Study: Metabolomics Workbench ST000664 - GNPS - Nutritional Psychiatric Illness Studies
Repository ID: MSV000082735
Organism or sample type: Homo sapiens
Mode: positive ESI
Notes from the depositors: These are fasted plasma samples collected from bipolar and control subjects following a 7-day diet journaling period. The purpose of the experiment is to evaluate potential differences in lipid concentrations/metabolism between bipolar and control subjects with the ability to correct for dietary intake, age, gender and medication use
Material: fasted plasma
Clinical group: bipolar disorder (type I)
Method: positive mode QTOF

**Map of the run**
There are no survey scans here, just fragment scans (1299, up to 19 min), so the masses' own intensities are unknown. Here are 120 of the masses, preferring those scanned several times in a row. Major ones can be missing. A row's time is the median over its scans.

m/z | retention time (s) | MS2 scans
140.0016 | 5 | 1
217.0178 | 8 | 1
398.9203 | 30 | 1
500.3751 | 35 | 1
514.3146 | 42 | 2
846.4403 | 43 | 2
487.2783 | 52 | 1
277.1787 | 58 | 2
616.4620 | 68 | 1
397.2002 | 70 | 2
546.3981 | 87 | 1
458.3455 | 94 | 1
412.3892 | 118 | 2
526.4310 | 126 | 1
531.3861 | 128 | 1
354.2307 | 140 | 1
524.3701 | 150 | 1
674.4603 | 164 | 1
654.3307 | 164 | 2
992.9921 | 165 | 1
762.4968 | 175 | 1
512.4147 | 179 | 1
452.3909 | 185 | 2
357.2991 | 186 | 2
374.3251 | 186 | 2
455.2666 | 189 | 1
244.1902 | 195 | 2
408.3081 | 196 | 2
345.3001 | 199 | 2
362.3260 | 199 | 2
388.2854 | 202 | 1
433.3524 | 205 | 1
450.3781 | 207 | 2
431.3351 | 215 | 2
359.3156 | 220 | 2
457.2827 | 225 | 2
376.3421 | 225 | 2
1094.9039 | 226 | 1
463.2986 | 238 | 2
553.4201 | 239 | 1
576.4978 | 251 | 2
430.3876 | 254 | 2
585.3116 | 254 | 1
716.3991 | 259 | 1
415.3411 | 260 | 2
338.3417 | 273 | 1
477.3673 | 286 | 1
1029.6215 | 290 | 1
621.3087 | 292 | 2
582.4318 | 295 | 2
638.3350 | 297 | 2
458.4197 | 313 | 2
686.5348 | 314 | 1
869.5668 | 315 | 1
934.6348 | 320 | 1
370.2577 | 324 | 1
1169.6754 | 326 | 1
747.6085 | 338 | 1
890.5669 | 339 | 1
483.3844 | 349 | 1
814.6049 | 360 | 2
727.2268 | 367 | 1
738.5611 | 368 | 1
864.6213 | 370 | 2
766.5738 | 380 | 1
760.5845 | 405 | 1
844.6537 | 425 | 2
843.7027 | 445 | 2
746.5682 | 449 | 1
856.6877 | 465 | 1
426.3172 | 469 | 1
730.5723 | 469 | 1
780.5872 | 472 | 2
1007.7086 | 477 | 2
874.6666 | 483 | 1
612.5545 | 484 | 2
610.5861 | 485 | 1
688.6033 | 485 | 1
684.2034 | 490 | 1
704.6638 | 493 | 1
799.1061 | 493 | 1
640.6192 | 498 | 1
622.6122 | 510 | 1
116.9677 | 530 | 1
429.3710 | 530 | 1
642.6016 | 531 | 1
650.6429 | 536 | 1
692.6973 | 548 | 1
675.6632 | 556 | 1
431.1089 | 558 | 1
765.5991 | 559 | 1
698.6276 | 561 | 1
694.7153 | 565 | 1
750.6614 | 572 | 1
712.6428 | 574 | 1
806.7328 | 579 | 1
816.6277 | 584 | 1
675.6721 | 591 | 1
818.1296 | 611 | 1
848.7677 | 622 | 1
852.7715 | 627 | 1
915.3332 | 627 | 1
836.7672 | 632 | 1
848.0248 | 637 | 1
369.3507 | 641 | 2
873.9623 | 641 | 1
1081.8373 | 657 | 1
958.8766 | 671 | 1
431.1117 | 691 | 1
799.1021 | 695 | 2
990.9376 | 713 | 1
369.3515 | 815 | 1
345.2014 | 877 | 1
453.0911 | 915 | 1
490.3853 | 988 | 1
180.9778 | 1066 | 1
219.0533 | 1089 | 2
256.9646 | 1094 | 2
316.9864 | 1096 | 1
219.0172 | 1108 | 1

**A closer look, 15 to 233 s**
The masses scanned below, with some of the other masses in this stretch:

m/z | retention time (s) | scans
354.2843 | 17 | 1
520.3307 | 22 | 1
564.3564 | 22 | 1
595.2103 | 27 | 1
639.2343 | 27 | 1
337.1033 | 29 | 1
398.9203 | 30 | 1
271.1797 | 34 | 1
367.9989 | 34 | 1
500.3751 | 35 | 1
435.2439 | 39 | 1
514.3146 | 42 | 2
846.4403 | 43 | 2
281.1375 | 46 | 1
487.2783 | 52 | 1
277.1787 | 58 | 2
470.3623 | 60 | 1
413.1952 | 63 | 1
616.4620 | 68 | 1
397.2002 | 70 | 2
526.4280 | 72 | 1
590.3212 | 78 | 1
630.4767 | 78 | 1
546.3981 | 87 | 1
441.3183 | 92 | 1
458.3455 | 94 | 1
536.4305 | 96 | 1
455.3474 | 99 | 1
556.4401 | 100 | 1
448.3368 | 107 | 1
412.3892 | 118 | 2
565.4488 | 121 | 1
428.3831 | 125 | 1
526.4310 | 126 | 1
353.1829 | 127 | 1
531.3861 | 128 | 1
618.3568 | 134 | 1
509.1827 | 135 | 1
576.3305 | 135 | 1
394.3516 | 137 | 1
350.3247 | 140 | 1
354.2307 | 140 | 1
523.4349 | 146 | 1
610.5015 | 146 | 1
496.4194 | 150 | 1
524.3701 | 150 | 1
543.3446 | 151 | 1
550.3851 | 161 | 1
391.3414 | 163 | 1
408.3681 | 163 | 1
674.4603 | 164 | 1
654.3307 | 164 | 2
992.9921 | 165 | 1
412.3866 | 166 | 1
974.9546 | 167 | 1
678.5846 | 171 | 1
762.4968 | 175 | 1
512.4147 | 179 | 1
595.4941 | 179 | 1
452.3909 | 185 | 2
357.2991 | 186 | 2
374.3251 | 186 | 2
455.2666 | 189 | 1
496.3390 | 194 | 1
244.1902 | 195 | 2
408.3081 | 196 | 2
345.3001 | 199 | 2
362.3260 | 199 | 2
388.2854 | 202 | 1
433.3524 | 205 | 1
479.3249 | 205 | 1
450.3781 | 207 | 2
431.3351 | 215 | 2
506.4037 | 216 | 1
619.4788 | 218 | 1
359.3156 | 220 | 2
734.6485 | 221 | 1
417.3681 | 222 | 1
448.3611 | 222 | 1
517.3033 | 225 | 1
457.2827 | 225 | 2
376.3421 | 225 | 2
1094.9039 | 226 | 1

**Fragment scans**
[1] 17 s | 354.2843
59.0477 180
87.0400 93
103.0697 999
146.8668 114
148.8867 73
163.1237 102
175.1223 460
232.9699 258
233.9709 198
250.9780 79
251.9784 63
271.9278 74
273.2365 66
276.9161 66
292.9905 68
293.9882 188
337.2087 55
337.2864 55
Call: Ion formula probably C17H40NO6+. This spectrum alone may not be enough to confirm it.

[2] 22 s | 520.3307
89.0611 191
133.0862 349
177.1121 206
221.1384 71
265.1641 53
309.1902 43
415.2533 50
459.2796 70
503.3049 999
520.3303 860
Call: [M+NH4]+ of C22H46O12, probably undecaethylene glycol, OCCOCCOCCOCCOCCOCCOCCOCCOCCOCCOCCO. Confidence 0.85.
Peaks: 520.3303 C22H50NO12+ (precursor) | 503.3049 C22H47O12+ | 459.2796 C20H43O11+ (piece *OCCOCCOCCOCCOCCOCCOCCOCCOCCOCCO) | 415.2533 C18H39O10+ (piece *OCCOCCOCCOCCOCCOCCOCCOCCOCCO) | 265.1641 C12H25O6+ (piece *CCOCCOCCOCCOCCOCCO) | 221.1384 C10H21O5+ (piece *CCOCCOCCOCCOCCO) | 177.1121 C8H17O4+ (piece *CCOCCOCCOCCO) | 133.0862 C6H13O3+ (piece *CCOCCOCCO)
Candidates for C22H46O12 [M+NH4]+, with the chance of each: undecaethylene glycol, OCCOCCOCCOCCOCCOCCOCCOCCOCCOCCOCCO 0.85 | none of these 0.15

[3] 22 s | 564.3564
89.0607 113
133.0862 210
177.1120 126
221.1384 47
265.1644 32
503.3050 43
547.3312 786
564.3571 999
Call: [M+NH4]+ of C24H50O13, probably dodecaethylene glycol, OCCOCCOCCOCCOCCOCCOCCOCCOCCOCCOCCOCCO. Confidence 0.80.
Peaks: 564.3571 C24H54NO13+ (precursor) | 547.3312 C24H51O13+ | 503.3050 C22H47O12+ (piece *OCCOCCOCCOCCOCCOCCOCCOCCOCCOCCOCCO) | 265.1644 C12H25O6+ (piece *CCOCCOCCOCCOCCOCCO) | 221.1384 C10H21O5+ (piece *CCOCCOCCOCCOCCO) | 177.1120 C8H17O4+ (piece *CCOCCOCCOCCO) | 133.0862 C6H13O3+ (piece *CCOCCOCCO) | 89.0607 C4H9O2+ (piece *CCOCCO)
Candidates for C24H50O13 [M+NH4]+, with the chance of each: dodecaethylene glycol, OCCOCCOCCOCCOCCOCCOCCOCCOCCOCCOCCOCCO 0.80 | none of these 0.20

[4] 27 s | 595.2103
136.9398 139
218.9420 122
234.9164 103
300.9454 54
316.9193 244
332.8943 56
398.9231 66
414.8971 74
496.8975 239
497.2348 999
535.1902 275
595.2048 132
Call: Neutral losses: C2H4O2 to 535.1902, H3PO4 to 497.2348.

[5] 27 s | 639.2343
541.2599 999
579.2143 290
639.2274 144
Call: Neutral losses: C2H4O2 to 579.2143, H3PO4 to 541.2599.

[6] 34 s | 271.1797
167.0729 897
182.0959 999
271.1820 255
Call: [M+H]+ of C17H22N2O, probably Doxylamine, CN(C)CCOC(C)(c1ccccc1)c1ccccn1. Confidence 0.85.
Peaks: 271.1820 C17H23N2O+ (precursor) | 182.0959 C13H12N+ (piece *C(C)(c1ccccc1)c1ccccn1) | 167.0729 C12H9N+•
Candidates for C17H22N2O [M+H]+, with the chance of each: Doxylamine, CN(C)CCOC(C)(c1ccccc1)c1ccccn1 0.85 | none of these 0.15

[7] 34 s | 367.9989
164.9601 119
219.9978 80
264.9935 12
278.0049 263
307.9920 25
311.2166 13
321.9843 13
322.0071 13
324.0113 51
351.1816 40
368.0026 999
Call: Neutral losses: CO2 to 324.0113. Ranked ion formulas (unconfirmed): C13H10N3O6S2+ 0.41.

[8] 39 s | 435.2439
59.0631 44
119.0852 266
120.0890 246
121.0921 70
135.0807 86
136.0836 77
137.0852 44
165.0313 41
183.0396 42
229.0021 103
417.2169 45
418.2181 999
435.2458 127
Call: Neutral losses: NH3 to 418.2181. Fragments with one fitting formula: 119.0852 C9H11+.

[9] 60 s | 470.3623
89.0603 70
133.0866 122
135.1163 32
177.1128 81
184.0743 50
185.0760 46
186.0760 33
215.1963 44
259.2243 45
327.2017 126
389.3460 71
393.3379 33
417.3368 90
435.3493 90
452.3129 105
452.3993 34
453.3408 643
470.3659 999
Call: Fragments with one fitting formula: 133.0866 C6H13O3+, 89.0603 C4H9O2+.

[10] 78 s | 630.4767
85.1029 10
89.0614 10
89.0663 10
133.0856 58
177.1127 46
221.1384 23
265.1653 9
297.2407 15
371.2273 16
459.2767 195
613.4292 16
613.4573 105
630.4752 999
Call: Ion formula probably C31H68NO11+. A better scan would help confirm this.

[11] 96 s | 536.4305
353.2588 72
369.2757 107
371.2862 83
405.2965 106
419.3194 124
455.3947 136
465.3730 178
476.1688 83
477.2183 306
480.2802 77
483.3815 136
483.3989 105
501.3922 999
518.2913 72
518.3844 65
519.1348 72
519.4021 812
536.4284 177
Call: Ion formula probably C32H58NO5+. Confidence 0.72.
Peaks: 536.4284 C32H58NO5+ (precursor) | 519.4021 C32H55O5+ | 501.3922 C32H53O4+ | 483.3815 C32H51O3+ | 465.3730 C32H49O2+

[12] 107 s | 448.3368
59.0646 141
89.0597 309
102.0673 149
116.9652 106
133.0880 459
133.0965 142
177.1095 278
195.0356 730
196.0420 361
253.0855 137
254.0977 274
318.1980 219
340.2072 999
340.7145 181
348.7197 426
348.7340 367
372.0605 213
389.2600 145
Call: Fragments with one fitting formula: 133.0965 C5H13N2O2+, 89.0597 C4H9O2+.

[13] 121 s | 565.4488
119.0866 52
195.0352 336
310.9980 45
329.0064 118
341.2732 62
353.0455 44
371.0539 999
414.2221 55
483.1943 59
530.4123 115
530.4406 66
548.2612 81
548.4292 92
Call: Neutral losses: H2O + NH3 to 530.4123. Fragments with one fitting formula: 119.0866 C9H11+.

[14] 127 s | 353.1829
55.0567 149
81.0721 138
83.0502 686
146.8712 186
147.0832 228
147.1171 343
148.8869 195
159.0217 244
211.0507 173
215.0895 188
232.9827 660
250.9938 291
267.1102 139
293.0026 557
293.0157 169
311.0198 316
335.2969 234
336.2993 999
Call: Fragments with one fitting formula: 147.1171 C11H15+, 83.0502 C5H7O+.

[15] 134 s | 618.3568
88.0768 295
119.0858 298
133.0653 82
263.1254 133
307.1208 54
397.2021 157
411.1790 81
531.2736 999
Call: Fragments with one fitting formula: 119.0858 C9H11+, 88.0768 C4H10NO+.

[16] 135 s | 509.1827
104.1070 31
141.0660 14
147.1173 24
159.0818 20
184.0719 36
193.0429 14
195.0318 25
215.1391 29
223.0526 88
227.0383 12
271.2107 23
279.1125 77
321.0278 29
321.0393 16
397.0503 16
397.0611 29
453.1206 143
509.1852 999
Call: Neutral losses: C4H8 to 453.1206. Fragments with one fitting formula: 147.1173 C11H15+, 141.0660 C6H9N2O2+, 104.1070 C5H14NO+.

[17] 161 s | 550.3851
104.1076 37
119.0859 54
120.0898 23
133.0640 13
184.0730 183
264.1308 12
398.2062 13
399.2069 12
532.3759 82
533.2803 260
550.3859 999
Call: Fragments are those of a lysophosphatidylcholine. Mass fits LPC 20:1, C28H56NO7P, as [M+H]+.
Peaks: 550.3859 C28H57NO7P+ (precursor) | 532.3759 C28H55NO6P+ | 184.0730 C5H15NO4P+ | 133.0640 C9H9O+ | 119.0859 C9H11+ | 104.1076 C5H14NO+

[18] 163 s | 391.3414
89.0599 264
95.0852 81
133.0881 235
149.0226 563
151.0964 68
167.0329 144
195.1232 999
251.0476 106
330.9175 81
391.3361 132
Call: Ion C22H47O5+, likely [M+H]+ of C22H46O5; structure open. Confidence 0.91. Likely class: Organooxygen compounds.
Peaks: 195.1232 C8H19O5+ | 151.0964 C6H15O4+ | 95.0852 C7H11+
Candidates for C22H46O5 [M+H]+, with the chance of each: 2-[2-[2-(2-tetradecoxyethoxy)ethoxy]ethoxy]ethanol, CCCCCCCCCCCCCCOCCOCCOCCOCCO 0.38 | CCCCCCCCCCCCC(C)OCCOCCOCCOCCO (in silico) 0.03 | none of these 0.59

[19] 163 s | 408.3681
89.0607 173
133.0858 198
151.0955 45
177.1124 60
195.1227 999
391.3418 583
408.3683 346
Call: Appears at about the same time as scan 18, and together they fit one molecule, C22H46O5, as [M+H]+ there and [M+NH4]+ here. Tentatively 2-[2-[2-(2-tetradecoxyethoxy)ethoxy]ethoxy]ethanol, CCCCCCCCCCCCCCOCCOCCOCCOCCO or a related isomer (C22H46O5, [M+NH4]+). Confidence 0.51.
Peaks: 408.3683 C22H50NO5+ (precursor) | 391.3418 C22H47O5+ | 195.1227 C8H19O5+

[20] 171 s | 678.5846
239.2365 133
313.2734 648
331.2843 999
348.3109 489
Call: Formula only (level 4): ion C38H80NO8+; adduct uncertain.
Peaks: 348.3109 C19H42NO4+ | 331.2843 C19H39O4+ | 313.2734 C19H37O3+ | 239.2365 C16H31O+

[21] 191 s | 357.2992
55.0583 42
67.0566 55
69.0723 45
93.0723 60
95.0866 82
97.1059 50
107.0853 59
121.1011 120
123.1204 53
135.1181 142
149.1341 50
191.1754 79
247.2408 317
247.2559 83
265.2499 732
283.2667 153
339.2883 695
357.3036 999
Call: Lipid MG 18:1 (C21H40O4, [M+H]+), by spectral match.
Peaks: 357.3036 C21H41O4+ (precursor) | 339.2883 C21H39O3+ | 121.1011 C9H13+ | 107.0853 C8H11+ | 95.0866 C7H11+

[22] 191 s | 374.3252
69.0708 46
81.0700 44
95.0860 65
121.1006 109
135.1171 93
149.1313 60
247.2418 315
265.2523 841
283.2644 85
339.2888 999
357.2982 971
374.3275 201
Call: Comes out with scan 21, and the two masses fit one molecule, C21H40O4, as [M+H]+ there and [M+NH4]+ here. [M+NH4]+ of MG 18:1, C21H40O4. Confidence 0.91.
Peaks: 374.3275 C21H44NO4+ (precursor) | 339.2888 C21H39O3+ | 283.2644 C18H35O2+ | 265.2523 C18H33O+ | 247.2418 C18H31+ | 135.1171 C10H15+ | 121.1006 C9H13+ | 95.0860 C7H11+ | 81.0700 C6H9+ | 69.0708 C5H9+

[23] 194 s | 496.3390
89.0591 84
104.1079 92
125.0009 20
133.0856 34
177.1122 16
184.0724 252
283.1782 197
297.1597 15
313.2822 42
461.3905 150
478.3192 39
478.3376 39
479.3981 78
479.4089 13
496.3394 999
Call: Lipid: LPC 16:0 (C24H50NO7P, [M+H]+).
Peaks: 496.3394 C24H51NO7P+ (precursor) | 125.0009 C2H6O4P+ | 104.1079 C5H14NO+

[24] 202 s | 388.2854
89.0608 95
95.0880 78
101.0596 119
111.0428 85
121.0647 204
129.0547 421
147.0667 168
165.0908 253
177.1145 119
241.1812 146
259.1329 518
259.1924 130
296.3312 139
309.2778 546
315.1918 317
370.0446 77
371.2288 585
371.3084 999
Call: Fragments with one fitting formula: 89.0608 C4H9O2+.

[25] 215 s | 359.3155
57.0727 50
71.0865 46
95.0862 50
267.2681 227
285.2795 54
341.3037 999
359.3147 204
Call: [M+H]+ of C21H42O4. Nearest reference: MG 18:0; the fit is partial.
Peaks: 359.3147 C21H43O4+ (precursor) | 341.3037 C21H41O3+ | 285.2795 C18H37O2+ | 267.2681 C18H35O+ | 95.0862 C7H11+ | 71.0865 C5H11+

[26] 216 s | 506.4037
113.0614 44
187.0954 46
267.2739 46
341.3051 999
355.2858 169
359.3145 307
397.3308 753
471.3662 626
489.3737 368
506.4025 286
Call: Ion C27H56NO7+, likely [M+NH4]+ of C27H52O7; structure open. Confidence 1.00.
Peaks: 506.4025 C27H56NO7+ (precursor) | 471.3662 C27H51O6+ | 397.3308 C24H45O4+ | 359.3145 C21H43O4+ | 341.3051 C21H41O3+

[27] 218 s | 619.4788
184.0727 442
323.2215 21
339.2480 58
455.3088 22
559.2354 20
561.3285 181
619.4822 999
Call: SM 28:1;O2, C33H67N2O6P, [M+H]+; sphingomyelin by its class-specific fragments.
Peaks: 619.4822 C33H68N2O6P+ (precursor) | 184.0727 C5H15NO4P+

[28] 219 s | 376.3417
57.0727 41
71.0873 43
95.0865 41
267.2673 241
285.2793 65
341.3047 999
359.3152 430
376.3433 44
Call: Ion formula C21H46NO4+; adduct and structure open. Confidence 1.00.
Peaks: 376.3433 C21H46NO4+ (precursor) | 359.3152 C21H43O4+ | 341.3047 C21H41O3+ | 285.2793 C18H37O2+ | 267.2673 C18H35O+ | 95.0865 C7H11+

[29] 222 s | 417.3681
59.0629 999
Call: Ion formula probably C23H49N2O4+. Another ion of the same compound would help confirm this.

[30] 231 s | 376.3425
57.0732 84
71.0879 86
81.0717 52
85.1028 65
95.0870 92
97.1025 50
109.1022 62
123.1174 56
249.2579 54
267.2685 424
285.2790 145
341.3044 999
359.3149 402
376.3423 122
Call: Ion formula C21H46NO4+; adduct and structure open. Confidence 1.00. Likely class: Glycerolipids.
Peaks: 376.3423 C21H46NO4+ (precursor) | 359.3149 C21H43O4+ | 341.3044 C21H41O3+ | 285.2790 C18H37O2+ | 267.2685 C18H35O+ | 249.2579 C18H33+ | 123.1174 C9H15+ | 109.1022 C8H13+

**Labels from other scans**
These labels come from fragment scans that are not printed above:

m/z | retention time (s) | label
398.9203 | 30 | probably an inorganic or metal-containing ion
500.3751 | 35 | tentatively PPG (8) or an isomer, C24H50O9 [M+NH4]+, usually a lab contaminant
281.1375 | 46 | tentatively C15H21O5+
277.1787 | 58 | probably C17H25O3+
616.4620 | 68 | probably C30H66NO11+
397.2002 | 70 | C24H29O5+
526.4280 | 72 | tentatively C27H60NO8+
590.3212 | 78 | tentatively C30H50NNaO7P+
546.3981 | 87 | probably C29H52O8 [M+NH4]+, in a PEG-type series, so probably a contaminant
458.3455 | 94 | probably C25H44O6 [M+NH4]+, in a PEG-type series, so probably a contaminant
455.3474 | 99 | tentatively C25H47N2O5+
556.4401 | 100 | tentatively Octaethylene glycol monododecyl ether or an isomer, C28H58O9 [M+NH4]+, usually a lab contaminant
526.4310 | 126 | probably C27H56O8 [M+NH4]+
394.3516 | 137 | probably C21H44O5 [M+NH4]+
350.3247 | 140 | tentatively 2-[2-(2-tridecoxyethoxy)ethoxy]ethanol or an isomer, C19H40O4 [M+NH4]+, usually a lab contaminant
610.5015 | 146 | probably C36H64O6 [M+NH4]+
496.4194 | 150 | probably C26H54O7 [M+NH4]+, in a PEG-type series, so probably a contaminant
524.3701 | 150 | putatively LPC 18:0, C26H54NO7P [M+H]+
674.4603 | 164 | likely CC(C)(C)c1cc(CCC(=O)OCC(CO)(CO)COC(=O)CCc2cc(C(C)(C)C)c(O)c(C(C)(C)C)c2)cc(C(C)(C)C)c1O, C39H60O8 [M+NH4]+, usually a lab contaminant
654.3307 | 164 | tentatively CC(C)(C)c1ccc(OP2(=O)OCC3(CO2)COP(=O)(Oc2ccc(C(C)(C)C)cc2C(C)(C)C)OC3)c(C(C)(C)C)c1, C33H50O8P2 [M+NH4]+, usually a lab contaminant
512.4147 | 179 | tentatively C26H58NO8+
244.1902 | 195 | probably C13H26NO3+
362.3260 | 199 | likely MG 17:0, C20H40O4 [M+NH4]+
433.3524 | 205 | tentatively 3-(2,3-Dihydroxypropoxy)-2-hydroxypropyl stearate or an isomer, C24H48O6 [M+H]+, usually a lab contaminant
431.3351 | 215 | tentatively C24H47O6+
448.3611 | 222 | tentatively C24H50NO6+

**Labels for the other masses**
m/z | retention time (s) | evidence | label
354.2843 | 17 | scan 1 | tentatively C17H40NO6+
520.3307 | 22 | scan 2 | likely undecaethylene glycol, C22H46O12 [M+NH4]+, usually a lab contaminant
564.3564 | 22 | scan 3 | likely dodecaethylene glycol, C24H50O13 [M+NH4]+, usually a lab contaminant
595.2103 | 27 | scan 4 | unknown
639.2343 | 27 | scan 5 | unknown
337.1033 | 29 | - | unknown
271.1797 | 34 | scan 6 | likely Doxylamine, C17H22N2O [M+H]+
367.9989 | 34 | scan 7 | unknown
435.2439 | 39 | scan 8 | unknown
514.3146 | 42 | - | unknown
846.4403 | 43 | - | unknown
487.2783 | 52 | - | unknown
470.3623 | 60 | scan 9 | unknown
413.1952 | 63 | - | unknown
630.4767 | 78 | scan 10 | tentatively C31H68NO11+
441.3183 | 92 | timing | probably [M+H]+ of the molecule that gives 458.3455 (C25H44O6), in a PEG-type series, so probably a contaminant
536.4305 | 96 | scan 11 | tentatively C32H58NO5+
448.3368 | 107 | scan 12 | unknown
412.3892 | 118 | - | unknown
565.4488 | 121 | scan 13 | unknown
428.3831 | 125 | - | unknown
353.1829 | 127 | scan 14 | unknown
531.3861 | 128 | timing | probably [M+Na]+ of the molecule that gives 526.4310 (C27H56O8)
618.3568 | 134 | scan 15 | unknown
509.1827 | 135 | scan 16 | unknown
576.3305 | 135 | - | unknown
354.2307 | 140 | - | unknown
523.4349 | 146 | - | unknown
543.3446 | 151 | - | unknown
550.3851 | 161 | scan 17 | LPC 20:1, C28H56NO7P [M+H]+
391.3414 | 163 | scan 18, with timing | probably [M+H]+ of the molecule that gives 408.3681 (C22H46O5), usually a lab contaminant
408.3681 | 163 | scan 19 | tentatively 2-[2-[2-(2-tetradecoxyethoxy)ethoxy]ethoxy]ethanol or an isomer, C22H46O5 [M+NH4]+, usually a lab contaminant
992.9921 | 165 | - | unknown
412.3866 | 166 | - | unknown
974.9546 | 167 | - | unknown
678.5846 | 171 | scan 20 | C38H80NO8+
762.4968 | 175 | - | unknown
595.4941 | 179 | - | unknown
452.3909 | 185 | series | probably an ethoxylated polymer, in a series with steps of C2H4O
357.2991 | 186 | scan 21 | putatively MG 18:1, C21H40O4 [M+H]+
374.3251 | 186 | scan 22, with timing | probably [M+NH4]+ of the molecule that gives 357.2991 (putatively MG 18:1)
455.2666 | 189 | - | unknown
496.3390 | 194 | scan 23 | LPC 16:0, C24H50NO7P [M+H]+
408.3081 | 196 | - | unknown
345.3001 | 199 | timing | probably [M+H]+ of the molecule that gives 362.3260 (likely MG 17:0)
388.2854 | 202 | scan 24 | unknown
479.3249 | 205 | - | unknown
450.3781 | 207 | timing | probably [M+NH4]+ of the molecule that gives 433.3524 (C24H48O6), usually a lab contaminant
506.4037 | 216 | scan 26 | probably C27H52O7 [M+NH4]+
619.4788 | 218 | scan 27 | SM 28:1;O2, C33H67N2O6P [M+H]+
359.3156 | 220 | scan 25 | tentatively MG 18:0 or an isomer, C21H42O4 [M+H]+
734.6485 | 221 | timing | probably [2M+NH4]+ of the molecule that gives 359.3156 (tentatively MG 18:0 or an isomer)
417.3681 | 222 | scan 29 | tentatively C23H49N2O4+
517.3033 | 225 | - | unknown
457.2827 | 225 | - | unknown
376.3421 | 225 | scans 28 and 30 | C21H46NO4+
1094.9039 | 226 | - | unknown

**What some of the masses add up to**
- At 94 s, 2 masses probably come from one molecule, C25H44O6, in a PEG-type series, so probably a contaminant: 458.3455 [M+NH4]+ and 441.3183 [M+H]+.
- At 126 s, 2 masses probably come from one molecule, C27H56O8: 526.4310 [M+NH4]+ and 531.3861 [M+Na]+.
- At 163 s, 2 masses probably come from one molecule, tentatively 2-[2-[2-(2-tetradecoxyethoxy)ethoxy]ethoxy]ethanol or an isomer (C22H46O5), usually a lab contaminant: 408.3681 [M+NH4]+ and 391.3414 [M+H]+.
- At 186 s, 2 masses probably come from one molecule, putatively MG 18:1 (C21H40O4): 357.2991 [M+H]+ and 374.3251 [M+NH4]+.
- At 199 s, 2 masses probably come from one molecule, likely MG 17:0 (C20H40O4): 362.3260 [M+NH4]+ and 345.3001 [M+H]+.
- At 205 s, 2 masses probably come from one molecule, tentatively 3-(2,3-Dihydroxypropoxy)-2-hydroxypropyl stearate or an isomer (C24H48O6), usually a lab contaminant: 433.3524 [M+H]+ and 450.3781 [M+NH4]+.
- At 220 s, 2 masses probably come from one molecule, tentatively MG 18:0 or an isomer (C21H42O4): 359.3156 [M+H]+ and 734.6485 [2M+NH4]+.